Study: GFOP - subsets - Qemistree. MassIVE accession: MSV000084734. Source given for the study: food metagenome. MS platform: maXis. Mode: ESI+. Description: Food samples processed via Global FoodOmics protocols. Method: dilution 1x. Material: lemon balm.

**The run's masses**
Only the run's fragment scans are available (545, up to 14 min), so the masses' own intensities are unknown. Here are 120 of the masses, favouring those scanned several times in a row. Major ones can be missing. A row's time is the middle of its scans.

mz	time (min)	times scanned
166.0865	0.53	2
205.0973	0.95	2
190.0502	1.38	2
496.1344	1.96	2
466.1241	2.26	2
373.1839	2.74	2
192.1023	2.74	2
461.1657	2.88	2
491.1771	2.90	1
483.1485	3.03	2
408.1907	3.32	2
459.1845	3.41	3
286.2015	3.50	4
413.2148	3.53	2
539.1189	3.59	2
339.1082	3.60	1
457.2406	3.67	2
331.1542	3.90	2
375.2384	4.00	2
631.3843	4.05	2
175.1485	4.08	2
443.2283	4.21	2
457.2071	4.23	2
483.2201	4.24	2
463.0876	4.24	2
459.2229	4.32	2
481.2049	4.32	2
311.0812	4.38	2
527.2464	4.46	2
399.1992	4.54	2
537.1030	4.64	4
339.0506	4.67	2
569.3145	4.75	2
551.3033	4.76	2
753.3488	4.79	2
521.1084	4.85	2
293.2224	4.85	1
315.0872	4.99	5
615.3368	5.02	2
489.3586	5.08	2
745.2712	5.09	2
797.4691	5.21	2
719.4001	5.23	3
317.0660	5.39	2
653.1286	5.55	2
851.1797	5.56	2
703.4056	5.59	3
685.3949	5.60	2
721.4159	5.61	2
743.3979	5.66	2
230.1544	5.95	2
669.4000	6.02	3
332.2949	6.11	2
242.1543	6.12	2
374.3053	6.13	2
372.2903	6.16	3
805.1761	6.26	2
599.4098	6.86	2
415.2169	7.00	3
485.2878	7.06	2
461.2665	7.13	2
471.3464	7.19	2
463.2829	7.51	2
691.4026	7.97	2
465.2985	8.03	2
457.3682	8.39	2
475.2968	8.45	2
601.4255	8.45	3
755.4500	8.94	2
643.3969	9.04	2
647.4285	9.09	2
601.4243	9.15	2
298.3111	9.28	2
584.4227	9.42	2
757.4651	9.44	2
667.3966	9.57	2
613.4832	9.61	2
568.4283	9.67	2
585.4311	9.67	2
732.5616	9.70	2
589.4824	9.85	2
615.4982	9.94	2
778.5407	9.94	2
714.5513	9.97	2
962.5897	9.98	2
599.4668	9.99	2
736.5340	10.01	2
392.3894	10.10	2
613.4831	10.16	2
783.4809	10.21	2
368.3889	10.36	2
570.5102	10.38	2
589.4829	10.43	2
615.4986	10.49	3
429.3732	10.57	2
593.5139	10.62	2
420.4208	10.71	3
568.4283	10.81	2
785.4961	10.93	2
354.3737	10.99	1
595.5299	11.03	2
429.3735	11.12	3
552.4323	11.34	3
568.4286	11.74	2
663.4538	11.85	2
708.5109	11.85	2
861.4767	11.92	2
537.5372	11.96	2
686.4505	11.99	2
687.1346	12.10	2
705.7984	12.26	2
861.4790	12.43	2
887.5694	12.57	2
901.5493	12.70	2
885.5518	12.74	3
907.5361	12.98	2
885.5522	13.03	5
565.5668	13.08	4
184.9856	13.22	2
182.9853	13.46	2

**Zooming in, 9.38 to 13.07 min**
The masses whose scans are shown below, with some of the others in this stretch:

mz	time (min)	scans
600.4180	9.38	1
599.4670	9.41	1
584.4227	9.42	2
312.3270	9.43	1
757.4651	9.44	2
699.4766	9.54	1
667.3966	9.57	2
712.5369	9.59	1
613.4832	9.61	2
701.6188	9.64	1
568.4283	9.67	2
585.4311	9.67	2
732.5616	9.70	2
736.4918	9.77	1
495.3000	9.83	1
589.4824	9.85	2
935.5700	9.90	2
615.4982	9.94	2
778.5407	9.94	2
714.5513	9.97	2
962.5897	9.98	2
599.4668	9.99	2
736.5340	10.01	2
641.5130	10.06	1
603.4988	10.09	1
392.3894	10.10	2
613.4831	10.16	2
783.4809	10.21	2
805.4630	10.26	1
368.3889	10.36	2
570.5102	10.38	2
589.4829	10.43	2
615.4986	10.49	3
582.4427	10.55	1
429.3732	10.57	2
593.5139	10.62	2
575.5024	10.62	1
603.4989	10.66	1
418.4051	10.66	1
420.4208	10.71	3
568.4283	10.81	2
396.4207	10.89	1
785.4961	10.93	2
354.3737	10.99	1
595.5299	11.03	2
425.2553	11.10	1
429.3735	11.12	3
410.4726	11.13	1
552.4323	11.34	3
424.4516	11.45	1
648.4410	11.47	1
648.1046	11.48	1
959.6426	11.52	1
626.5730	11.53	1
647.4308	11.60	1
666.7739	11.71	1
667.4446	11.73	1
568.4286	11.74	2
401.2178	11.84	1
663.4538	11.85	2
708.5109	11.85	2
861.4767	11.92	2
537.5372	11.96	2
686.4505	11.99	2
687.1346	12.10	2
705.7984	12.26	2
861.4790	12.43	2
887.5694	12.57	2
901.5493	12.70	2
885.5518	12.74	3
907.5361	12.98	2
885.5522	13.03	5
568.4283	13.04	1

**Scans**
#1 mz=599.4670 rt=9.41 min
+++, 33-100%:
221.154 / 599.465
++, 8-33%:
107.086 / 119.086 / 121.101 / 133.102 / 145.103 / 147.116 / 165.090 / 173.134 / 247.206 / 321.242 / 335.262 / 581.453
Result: Ion formula probably C38H63O5+.

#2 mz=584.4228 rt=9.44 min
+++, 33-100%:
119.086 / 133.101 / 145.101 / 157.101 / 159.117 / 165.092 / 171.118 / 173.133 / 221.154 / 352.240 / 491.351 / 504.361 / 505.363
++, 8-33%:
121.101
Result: Low-mass fragments fit 173.133 C13H17+, 165.092 C10H13O2+, 157.101 C12H13+, 145.101 C11H13+, 133.101 C10H13+, 121.101 C9H13+.

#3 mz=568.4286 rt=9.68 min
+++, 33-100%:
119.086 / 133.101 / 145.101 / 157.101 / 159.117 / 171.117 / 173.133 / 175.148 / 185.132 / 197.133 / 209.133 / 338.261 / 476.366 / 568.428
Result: Low-mass fragments fit 173.133 C13H17+, 171.117 C13H15+, 159.117 C12H15+, 157.101 C12H13+, 145.101 C11H13+, 133.101 C10H13+, 119.086 C9H11+. Ranked ion formulas (unconfirmed): C36H59NO2P+, score 0.16.

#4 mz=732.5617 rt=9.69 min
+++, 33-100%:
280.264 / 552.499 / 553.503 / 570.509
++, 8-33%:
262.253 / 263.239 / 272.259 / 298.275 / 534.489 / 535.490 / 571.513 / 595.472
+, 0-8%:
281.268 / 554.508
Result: Likely formula C40H77NO10 ([M+H]+, ion C40H78NO10+). (p = 0.99). Class: Sphingolipids.
Peak assignments: m/z 262.253 C18H32N+ | m/z 272.259 C16H34NO2+ | m/z 280.264 C18H34NO+ | m/z 298.275 C18H36NO2+ | m/z 534.489 C34H64NO3+ | m/z 552.499 C34H66NO4+ | m/z 570.509 C34H68NO5+

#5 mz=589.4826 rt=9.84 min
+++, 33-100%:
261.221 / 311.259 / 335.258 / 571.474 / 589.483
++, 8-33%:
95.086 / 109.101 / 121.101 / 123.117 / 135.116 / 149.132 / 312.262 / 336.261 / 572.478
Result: The ion is C37H65O5+. (p = 1.00).
Peak assignments: m/z 95.086 C7H11+ | m/z 109.101 C8H13+ | m/z 121.101 C9H13+ | m/z 123.117 C9H15+ | m/z 135.116 C10H15+ | m/z 149.132 C11H17+ | m/z 261.221 C18H29O+ | m/z 311.259 C19H35O3+ | m/z 335.258 C21H35O3+ | m/z 589.483 C37H65O5+ precursor

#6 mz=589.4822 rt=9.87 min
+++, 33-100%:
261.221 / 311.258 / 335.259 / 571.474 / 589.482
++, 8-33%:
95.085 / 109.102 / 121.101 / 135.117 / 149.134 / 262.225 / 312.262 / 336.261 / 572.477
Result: The ion is C37H65O5+. (p = 1.00).
Peak assignments: m/z 95.085 C7H11+ | m/z 109.102 C8H13+ | m/z 121.101 C9H13+ | m/z 135.117 C10H15+ | m/z 261.221 C18H29O+ | m/z 311.258 C19H35O3+ | m/z 571.474 C37H63O4+ | m/z 589.482 C37H65O5+ precursor

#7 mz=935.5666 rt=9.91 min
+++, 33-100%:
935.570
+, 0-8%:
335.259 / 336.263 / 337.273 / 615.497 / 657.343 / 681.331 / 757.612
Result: Likely the lipid PI 42:8 (C51H83O13P, [M+H]+).

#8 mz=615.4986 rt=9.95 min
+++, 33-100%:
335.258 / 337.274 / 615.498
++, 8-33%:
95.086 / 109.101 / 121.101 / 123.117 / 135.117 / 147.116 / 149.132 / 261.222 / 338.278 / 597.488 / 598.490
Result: The ion is C39H67O5+. (p = 1.00).
Peak assignments: m/z 95.086 C7H11+ | m/z 109.101 C8H13+ | m/z 121.101 C9H13+ | m/z 123.117 C9H15+ | m/z 135.117 C10H15+ | m/z 147.116 C11H15+ | m/z 149.132 C11H17+ | m/z 261.222 C18H29O+ | m/z 335.258 C21H35O3+ | m/z 337.274 C21H37O3+ | m/z 597.488 C39H65O4+ | m/z 615.498 C39H67O5+ precursor

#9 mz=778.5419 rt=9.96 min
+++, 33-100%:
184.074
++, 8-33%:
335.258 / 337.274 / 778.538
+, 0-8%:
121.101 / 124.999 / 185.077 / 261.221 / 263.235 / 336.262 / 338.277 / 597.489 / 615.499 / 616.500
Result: Fragments are those of a phosphatidylcholine. Mass fits PC 36:6, C44H76NO8P, as [M+H]+.
Peak assignments: m/z 184.074 C5H15NO4P+ | m/z 261.221 C18H29O+ | m/z 335.258 C21H35O3+ | m/z 337.274 C21H37O3+ | m/z 615.499 C39H67O5+ | m/z 778.538 C44H77NO8P+ precursor

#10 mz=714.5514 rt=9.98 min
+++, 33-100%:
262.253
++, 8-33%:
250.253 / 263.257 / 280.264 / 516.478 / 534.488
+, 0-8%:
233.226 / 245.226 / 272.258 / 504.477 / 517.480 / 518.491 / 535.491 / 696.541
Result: A weak lead: HexCer 34:2;O3, C40H75NO9, [M+H]+. (p = 0.53).
Peak assignments: m/z 250.253 C17H32N+ | m/z 262.253 C18H32N+ | m/z 272.258 C16H34NO2+ | m/z 280.264 C18H34NO+ | m/z 504.477 C33H62NO2+ | m/z 516.478 C34H62NO2+ | m/z 518.491 C34H64NO2+ | m/z 534.488 C34H64NO3+ | m/z 696.541 C40H74NO8+

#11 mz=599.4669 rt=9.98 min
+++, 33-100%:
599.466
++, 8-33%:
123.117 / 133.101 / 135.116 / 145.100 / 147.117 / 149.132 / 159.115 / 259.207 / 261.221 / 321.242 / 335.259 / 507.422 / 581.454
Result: Ion formula probably C38H63O5+.
Peak assignments: m/z 123.117 C9H15+ | m/z 133.101 C10H13+ | m/z 135.116 C10H15+ | m/z 145.100 C11H13+ | m/z 147.117 C11H15+ | m/z 149.132 C11H17+ | m/z 261.221 C18H29O+ | m/z 321.242 C20H33O3+ | m/z 335.259 C21H35O3+ | m/z 599.466 C38H63O5+ precursor

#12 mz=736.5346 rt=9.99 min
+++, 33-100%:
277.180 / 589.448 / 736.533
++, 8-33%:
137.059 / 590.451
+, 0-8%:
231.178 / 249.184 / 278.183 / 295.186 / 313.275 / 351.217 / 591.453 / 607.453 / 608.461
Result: Appears at about the same time as scan 10, and together they fit one molecule, C40H75NO9, as [M+H]+ there and [M+Na]+ here. A weak lead: HexCer 34:2;O3, C40H75NO9, [M+Na]+. This ion alone may not settle the call. (p = 0.50).
Peak assignments: m/z 137.059 C8H9O2+ | m/z 249.184 C16H25O2+ | m/z 277.180 C17H25O3+ | m/z 351.217 C20H31O5+ | m/z 607.453 C34H64NaO7+ | m/z 736.533 C40H75NNaO9+ precursor

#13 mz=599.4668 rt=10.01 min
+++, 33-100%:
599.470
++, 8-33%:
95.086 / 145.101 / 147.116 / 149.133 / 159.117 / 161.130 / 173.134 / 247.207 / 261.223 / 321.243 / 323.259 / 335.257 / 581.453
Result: Ion formula probably C38H63O5+.
Peak assignments: m/z 95.086 C7H11+ | m/z 145.101 C11H13+ | m/z 147.116 C11H15+ | m/z 149.133 C11H17+ | m/z 159.117 C12H15+ | m/z 321.243 C20H33O3+ | m/z 323.259 C20H35O3+ | m/z 335.257 C21H35O3+ | m/z 599.470 C38H63O5+ precursor

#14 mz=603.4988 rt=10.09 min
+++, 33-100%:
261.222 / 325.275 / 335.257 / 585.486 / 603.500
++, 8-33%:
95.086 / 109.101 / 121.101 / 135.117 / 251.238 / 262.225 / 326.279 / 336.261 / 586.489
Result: The ion is C38H67O5+. (p = 1.00).
Peak assignments: m/z 95.086 C7H11+ | m/z 109.101 C8H13+ | m/z 121.101 C9H13+ | m/z 135.117 C10H15+ | m/z 261.222 C18H29O+ | m/z 335.257 C21H35O3+ | m/z 585.486 C38H65O4+ | m/z 603.500 C38H67O5+ precursor

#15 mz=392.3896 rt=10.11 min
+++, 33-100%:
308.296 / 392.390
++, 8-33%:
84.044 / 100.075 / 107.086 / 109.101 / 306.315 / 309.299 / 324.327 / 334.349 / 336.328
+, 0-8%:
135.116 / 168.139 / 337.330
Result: Losses from the precursor: C5H8 to 324.327. Low-mass fragments fit 109.101 C8H13+, 84.044 C4H6NO+.

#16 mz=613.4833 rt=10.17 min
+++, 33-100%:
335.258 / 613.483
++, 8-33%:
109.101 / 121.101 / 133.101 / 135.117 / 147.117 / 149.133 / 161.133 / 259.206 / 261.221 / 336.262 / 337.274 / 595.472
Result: The ion is C39H65O5+. (p = 1.00).
Peak assignments: m/z 109.101 C8H13+ | m/z 121.101 C9H13+ | m/z 133.101 C10H13+ | m/z 135.117 C10H15+ | m/z 147.117 C11H15+ | m/z 149.133 C11H17+ | m/z 161.133 C12H17+ | m/z 259.206 C18H27O+ | m/z 261.221 C18H29O+ | m/z 335.258 C21H35O3+ | m/z 337.274 C21H37O3+ | m/z 595.472 C39H63O4+ | m/z 613.483 C39H65O5+ precursor

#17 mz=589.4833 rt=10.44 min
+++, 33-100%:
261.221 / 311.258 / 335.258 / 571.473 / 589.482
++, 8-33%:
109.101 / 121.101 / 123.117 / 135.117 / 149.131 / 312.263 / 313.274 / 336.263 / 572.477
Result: The ion is C37H65O5+. (p = 1.00). Class: Glycerolipids.
Peak assignments: m/z 109.101 C8H13+ | m/z 121.101 C9H13+ | m/z 123.117 C9H15+ | m/z 135.117 C10H15+ | m/z 261.221 C18H29O+ | m/z 311.258 C19H35O3+ | m/z 313.274 C19H37O3+ | m/z 335.258 C21H35O3+ | m/z 571.473 C37H63O4+ | m/z 589.482 C37H65O5+ precursor

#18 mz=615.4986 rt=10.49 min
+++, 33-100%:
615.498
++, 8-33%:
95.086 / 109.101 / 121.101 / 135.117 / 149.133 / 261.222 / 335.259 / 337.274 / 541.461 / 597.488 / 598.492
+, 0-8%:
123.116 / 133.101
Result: The ion is C39H67O5+. (p = 1.00). Class: Glycerolipids.
Peak assignments: m/z 95.086 C7H11+ | m/z 109.101 C8H13+ | m/z 121.101 C9H13+ | m/z 123.116 C9H15+ | m/z 133.101 C10H13+ | m/z 135.117 C10H15+ | m/z 149.133 C11H17+ | m/z 261.222 C18H29O+ | m/z 335.259 C21H35O3+ | m/z 337.274 C21H37O3+ | m/z 541.461 C36H61O3+ | m/z 597.488 C39H65O4+ | m/z 615.498 C39H67O5+ precursor

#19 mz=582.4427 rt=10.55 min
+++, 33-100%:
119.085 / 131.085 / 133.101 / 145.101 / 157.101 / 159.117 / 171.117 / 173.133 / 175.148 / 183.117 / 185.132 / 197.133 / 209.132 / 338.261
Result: Low-mass fragments fit 173.133 C13H17+, 171.117 C13H15+, 159.117 C12H15+, 157.101 C12H13+, 145.101 C11H13+, 133.101 C10H13+, 131.085 C10H11+, 119.085 C9H11+.

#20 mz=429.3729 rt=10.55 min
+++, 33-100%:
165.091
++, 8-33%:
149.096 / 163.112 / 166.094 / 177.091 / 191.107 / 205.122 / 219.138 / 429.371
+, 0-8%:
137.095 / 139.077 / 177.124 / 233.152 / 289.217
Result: The ion is C29H49O2+. (p = 0.96). Class: Prenol lipids.
Peak assignments: m/z 149.096 C10H13O+ | m/z 163.112 C11H15O+ | m/z 165.091 C10H13O2+ | m/z 177.091 C11H13O2+ | m/z 191.107 C12H15O2+ | m/z 205.122 C13H17O2+ | m/z 219.138 C14H19O2+ | m/z 289.217 C19H29O2+ | m/z 429.371 C29H49O2+ precursor

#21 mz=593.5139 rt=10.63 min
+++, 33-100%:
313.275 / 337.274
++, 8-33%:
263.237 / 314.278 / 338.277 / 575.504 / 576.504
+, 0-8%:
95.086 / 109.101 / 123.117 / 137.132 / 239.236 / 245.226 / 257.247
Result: Likely formula C37H68O5 ([M+H]+, ion C37H69O5+). (p = 1.00). Class: Glycerolipids.
Peak assignments: m/z 95.086 C7H11+ | m/z 109.101 C8H13+ | m/z 123.117 C9H15+ | m/z 239.236 C16H31O+ | m/z 245.226 C18H29+ | m/z 257.247 C16H33O2+ | m/z 263.237 C18H31O+ | m/z 313.275 C19H37O3+ | m/z 337.274 C21H37O3+ | m/z 575.504 C37H67O4+

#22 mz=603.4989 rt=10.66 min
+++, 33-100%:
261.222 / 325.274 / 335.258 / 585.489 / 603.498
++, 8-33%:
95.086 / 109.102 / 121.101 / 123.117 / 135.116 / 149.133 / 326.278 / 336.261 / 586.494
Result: Likely formula C38H66O5 ([M+H]+, ion C38H67O5+). (p = 0.99).
Peak assignments: m/z 95.086 C7H11+ | m/z 109.102 C8H13+ | m/z 121.101 C9H13+ | m/z 123.117 C9H15+ | m/z 149.133 C11H17+ | m/z 261.222 C18H29O+ | m/z 325.274 C20H37O3+ | m/z 335.258 C21H35O3+ | m/z 585.489 C38H65O4+ | m/z 603.498 C38H67O5+ precursor

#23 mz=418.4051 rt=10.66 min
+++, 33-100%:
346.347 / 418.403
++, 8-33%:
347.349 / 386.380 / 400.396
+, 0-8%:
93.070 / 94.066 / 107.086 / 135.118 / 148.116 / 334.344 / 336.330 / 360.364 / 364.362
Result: Ranked ion formulas (unconfirmed): C28H52NO+, score 0.77. The first would be C28H51NO as [M+H]+. Assuming C28H52NO+: fragment formulas: 346.347 C24H44N+, 107.086 C8H11+, 93.070 C7H9+.

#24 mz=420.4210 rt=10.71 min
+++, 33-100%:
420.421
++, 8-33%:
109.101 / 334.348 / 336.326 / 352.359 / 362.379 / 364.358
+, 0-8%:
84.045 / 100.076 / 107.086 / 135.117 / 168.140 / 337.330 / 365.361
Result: Formula only (level 4): C28H53NO, [M+H]+.
Peak assignments: m/z 84.045 C4H6NO+ | m/z 100.076 C5H10NO+ | m/z 107.086 C8H11+ | m/z 109.101 C8H13+ | m/z 135.117 C10H15+ | m/z 336.326 C22H42NO+ | m/z 362.379 C25H48N+ | m/z 364.358 C24H46NO+ | m/z 420.421 C28H54NO+ precursor

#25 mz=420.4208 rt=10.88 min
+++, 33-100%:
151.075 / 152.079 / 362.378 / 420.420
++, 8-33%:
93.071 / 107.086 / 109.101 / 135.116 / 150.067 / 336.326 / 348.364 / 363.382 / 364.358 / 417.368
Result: Losses from the precursor: C4H8 to 364.358. Low-mass fragments fit 135.116 C10H15+, 109.101 C8H13+, 107.086 C8H11+.

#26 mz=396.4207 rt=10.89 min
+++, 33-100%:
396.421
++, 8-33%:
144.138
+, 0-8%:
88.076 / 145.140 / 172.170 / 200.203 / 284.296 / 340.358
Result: Likely formula C26H53NO ([M+H]+, ion C26H54NO+). (p = 0.91).
Candidates for C26H53NO [M+H]+, with the chance of each: N-octadecyloctanamide, CCCCCCCCCCCCCCCCCCNC(=O)CCCCCCC: 0.44 | 16-methyl-N-octylheptadecanamide, CCCCCCCCNC(=O)CCCCCCCCCCCCCCC(C)C: 0.20 | N,N-dibutyloctadecanamide, CCCCCCCCCCCCCCCCCC(=O)N(CCCC)CCCC: 0.03 | something else: 0.33
Peak assignments: m/z 88.076 C4H10NO+ | m/z 144.138 C8H18NO+ | m/z 172.170 C10H22NO+ | m/z 284.296 C18H38NO+ | m/z 340.358 C22H46NO+ | m/z 396.421 C26H54NO+ precursor

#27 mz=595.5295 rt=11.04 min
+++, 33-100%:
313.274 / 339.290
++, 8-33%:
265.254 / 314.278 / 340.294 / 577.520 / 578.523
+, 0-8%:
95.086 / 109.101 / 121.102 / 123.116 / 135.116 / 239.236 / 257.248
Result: Ion formula probably C37H71O5+.
Peak assignments: m/z 95.086 C7H11+ | m/z 109.101 C8H13+ | m/z 121.102 C9H13+ | m/z 123.116 C9H15+ | m/z 239.236 C16H31O+ | m/z 257.248 C16H33O2+ | m/z 313.274 C19H37O3+ | m/z 339.290 C21H39O3+ | m/z 577.520 C37H69O4+

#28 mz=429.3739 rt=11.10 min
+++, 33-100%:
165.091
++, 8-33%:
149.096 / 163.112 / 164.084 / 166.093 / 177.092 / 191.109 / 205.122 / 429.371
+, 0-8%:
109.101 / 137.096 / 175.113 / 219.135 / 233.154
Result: The ion is C29H49O2+. (p = 0.99).
Candidates, with the chance of each: Cc1c(C)c2c(c(C)c1O)C=CC(C)(CCCC(C)CCCC(C)CCCC(C)C)O2 as [M+H]+: 0.12 | Tocopherylquinone, CC1=C(C)C(=O)C(CCC(C)(O)CCCC(C)CCCC(C)CCCC(C)C)=C(C)C1=O as [M+H-H2O]+: 0.09 | Cc1c(C)c2c(c(C)c1O)CCC(C)(CCCC(C)CCCC(C)CCCC(C)(C)O)O2 as [M+H-H2O]+: 0.04 | 13-hydroxy-alpha-tocopherol, Cc1c(C)c2c(c(C)c1O)CCC(C)(CCCC(C)CCCC(C)CCCC(C)CO)O2 as [M+H-H2O]+: 0.03 | something else: 0.72
Peak assignments: m/z 109.101 C8H13+ | m/z 137.096 C9H13O+ | m/z 149.096 C10H13O+ | m/z 163.112 C11H15O+ | m/z 165.091 C10H13O2+ | m/z 205.122 C13H17O2+ | m/z 233.154 C15H21O2+ | m/z 429.371 C29H49O2+ precursor

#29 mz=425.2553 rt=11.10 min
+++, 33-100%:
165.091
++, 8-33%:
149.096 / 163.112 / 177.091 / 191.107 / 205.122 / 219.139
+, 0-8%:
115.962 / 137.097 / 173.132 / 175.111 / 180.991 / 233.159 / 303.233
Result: Low-mass fragments fit 163.112 C11H15O+, 149.096 C10H13O+.

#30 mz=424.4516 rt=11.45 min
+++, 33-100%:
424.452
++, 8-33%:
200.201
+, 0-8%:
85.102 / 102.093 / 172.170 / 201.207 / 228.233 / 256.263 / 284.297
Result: Likely formula C28H57NO ([M+H]+, ion C28H58NO+). (p = 0.98).
Candidates for C28H57NO [M+H]+, with the chance of each: N-hexadecyldodecanamide, CCCCCCCCCCCCCCCCNC(=O)CCCCCCCCCCC: 0.46 | N-dodecylhexadecanamide, CCCCCCCCCCCCCCCC(=O)NCCCCCCCCCCCC: 0.14 | N-octadecyldecanamide, CCCCCCCCCCCCCCCCCCNC(=O)CCCCCCCCC: 0.07 | N-octylicosanamide, CCCCCCCCCCCCCCCCCCCC(=O)NCCCCCCCC: 0.04 | N-tetradecyltetradecanamide, CCCCCCCCCCCCCCNC(=O)CCCCCCCCCCCCC: 0.03 | something else: 0.26
Peak assignments: m/z 85.102 C6H13+ | m/z 172.170 C10H22NO+ | m/z 200.201 C12H26NO+ | m/z 228.233 C14H30NO+ | m/z 256.263 C16H34NO+ | m/z 424.452 C28H58NO+ precursor

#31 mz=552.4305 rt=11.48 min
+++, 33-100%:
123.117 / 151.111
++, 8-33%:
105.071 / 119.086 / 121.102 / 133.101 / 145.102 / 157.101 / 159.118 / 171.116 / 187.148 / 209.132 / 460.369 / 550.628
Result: Low-mass fragments fit 151.111 C10H15O+, 133.101 C10H13+, 119.086 C9H11+.

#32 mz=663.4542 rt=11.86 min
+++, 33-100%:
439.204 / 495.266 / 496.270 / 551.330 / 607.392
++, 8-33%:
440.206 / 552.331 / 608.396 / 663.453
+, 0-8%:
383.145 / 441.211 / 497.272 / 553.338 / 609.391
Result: Level 2: Tris(2,4-di-tert-butylphenyl)phosphate | C42H63O4P | [M+H]+ | CC(C)(C)c1ccc(OP(=O)(Oc2ccc(C(C)(C)C)cc2C(C)(C)C)Oc2ccc(C(C)(C)C)cc2C(C)(C)C)c(C(C)(C)C)c1.
Peak assignments: m/z 439.204 C26H32O4P+ | m/z 495.266 C30H40O4P+ | m/z 551.330 C34H48O4P+ | m/z 607.392 C38H56O4P+ | m/z 663.453 C42H64O4P+ precursor

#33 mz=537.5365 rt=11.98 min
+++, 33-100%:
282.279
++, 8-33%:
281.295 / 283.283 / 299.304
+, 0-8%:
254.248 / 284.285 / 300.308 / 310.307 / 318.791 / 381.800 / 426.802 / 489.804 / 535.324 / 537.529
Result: Likely formula C34H68N2O2 ([M+H]+, ion C34H69N2O2+). (p = 0.98).
Candidates for C34H68N2O2 [M+H]+, with the chance of each: N-[2-(hexadecanoylamino)ethyl]hexadecanamide, CCCCCCCCCCCCCCCC(=O)NCCNC(=O)CCCCCCCCCCCCCCC: 0.57 | something else: 0.43
Peak assignments: m/z 281.295 C18H37N2+ | m/z 282.279 C18H36NO+ | m/z 537.529 C34H69N2O2+ precursor

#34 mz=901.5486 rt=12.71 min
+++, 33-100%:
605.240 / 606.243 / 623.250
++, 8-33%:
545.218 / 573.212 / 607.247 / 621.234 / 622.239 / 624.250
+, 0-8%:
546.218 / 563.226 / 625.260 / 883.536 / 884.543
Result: [M+H]+ of C55H72N4O7; a weak lead is C=Cc1c(C)c2cc3nc(c4c5[nH]c(cc6nc(cc1[nH]2)C(C=O)=C6CC)c(C)c5C(=O)C4(O)C(=O)OC)C(CCC(=O)OCC=C(C)CCCC(C)CCCC(C)CCCC(C)C)C3C or something close to it. (p = 0.52). Class: Tetrapyrroles and derivatives.
Peak assignments: m/z 545.218 C33H29N4O4+ | m/z 573.212 C34H29N4O5+ | m/z 605.240 C35H33N4O6+ | m/z 621.234 C35H33N4O7+ | m/z 623.250 C35H35N4O7+ | m/z 883.536 C55H71N4O6+

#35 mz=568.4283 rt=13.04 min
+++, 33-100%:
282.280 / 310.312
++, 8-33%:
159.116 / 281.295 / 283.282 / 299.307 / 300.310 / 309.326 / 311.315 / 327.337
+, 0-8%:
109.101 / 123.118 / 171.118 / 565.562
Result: Low-mass fragments fit 109.101 C8H13+.

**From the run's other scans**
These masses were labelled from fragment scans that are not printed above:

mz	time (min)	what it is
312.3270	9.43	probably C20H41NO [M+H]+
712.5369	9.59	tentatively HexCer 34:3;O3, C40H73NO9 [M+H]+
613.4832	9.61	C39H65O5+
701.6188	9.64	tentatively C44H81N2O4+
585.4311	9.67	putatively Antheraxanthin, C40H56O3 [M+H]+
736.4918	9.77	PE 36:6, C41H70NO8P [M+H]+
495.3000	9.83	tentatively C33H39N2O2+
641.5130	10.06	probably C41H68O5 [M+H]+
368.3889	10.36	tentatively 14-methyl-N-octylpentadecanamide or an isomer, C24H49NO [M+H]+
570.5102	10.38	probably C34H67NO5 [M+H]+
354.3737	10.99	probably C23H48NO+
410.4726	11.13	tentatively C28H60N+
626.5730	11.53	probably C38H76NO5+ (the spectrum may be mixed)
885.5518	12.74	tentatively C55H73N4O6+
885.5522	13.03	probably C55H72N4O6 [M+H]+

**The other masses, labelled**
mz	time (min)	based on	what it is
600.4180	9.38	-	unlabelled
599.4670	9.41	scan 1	tentatively C38H63O5+
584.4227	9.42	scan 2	unlabelled
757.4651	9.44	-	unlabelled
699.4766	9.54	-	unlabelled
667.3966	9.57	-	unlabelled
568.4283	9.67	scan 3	unlabelled
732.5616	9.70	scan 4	probably C40H77NO10 [M+H]+
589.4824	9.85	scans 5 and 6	C37H65O5+
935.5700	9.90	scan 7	likely PI 42:8, C51H83O13P [M+H]+
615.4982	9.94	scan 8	C39H67O5+
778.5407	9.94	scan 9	PC 36:6, C44H76NO8P [M+H]+
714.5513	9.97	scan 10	tentatively HexCer 34:2;O3, C40H75NO9 [M+H]+
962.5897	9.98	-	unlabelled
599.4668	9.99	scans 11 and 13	tentatively C38H63O5+
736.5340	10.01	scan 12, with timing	probably [M+Na]+ of the molecule that gives 714.5513 (tentatively HexCer 34:2;O3)
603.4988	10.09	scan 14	C38H67O5+
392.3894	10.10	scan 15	unlabelled
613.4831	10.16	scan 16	C39H65O5+
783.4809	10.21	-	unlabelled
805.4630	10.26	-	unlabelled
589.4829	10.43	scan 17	C37H65O5+
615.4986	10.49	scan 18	C39H67O5+
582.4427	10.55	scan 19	unlabelled
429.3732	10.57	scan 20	C29H49O2+
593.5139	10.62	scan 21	probably C37H68O5 [M+H]+
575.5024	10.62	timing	probably [M+H-H2O]+ of the molecule that gives 593.5139 (C37H68O5)
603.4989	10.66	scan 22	probably C38H66O5 [M+H]+
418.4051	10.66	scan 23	unlabelled
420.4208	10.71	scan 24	probably C28H53NO [M+H]+
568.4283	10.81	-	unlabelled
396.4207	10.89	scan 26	probably C26H53NO [M+H]+
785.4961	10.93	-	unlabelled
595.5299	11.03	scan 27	tentatively C37H71O5+
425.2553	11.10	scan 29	unlabelled
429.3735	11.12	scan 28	C29H49O2+
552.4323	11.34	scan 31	unlabelled
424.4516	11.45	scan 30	probably C28H57NO [M+H]+
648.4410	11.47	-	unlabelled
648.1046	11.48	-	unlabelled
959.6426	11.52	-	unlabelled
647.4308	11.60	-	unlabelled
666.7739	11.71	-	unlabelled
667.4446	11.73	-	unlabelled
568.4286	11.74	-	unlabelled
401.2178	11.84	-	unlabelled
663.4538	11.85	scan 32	putatively Tris(2,4-di-tert-butylphenyl)phosphate, C42H63O4P [M+H]+, usually a lab contaminant
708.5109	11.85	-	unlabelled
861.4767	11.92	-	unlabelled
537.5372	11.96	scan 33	probably C34H68N2O2 [M+H]+
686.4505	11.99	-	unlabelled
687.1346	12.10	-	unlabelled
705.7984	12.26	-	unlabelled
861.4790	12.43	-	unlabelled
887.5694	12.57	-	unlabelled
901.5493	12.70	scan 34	tentatively C=Cc1c(C)c2cc3nc(c4c5[nH]c(cc6nc(cc1[nH]2)C(C=O)=C6CC)c(C)c5C(=O)C4(O)C(=O)OC)C(CCC(=O)OCC=C(C)CCCC(C)CCCC(C)CCCC(C)C)C3C or an isomer, C55H72N4O7 [M+H]+
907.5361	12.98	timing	probably [M+Na]+ of the molecule that gives 885.5522 (C55H72N4O6)
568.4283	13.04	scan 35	unlabelled

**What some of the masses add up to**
- At 9.97 min, 2 masses probably come from one molecule, tentatively HexCer 34:2;O3 (C40H75NO9): 714.5513 [M+H]+ and 736.5340 [M+Na]+.
- At 10.62 min, 2 masses probably come from one molecule, C37H68O5: 593.5139 [M+H]+ and 575.5024 [M+H-H2O]+.
- At 13.03 min, 2 masses probably come from one molecule, C55H72N4O6: 885.5522 [M+H]+ and 907.5361 [M+Na]+.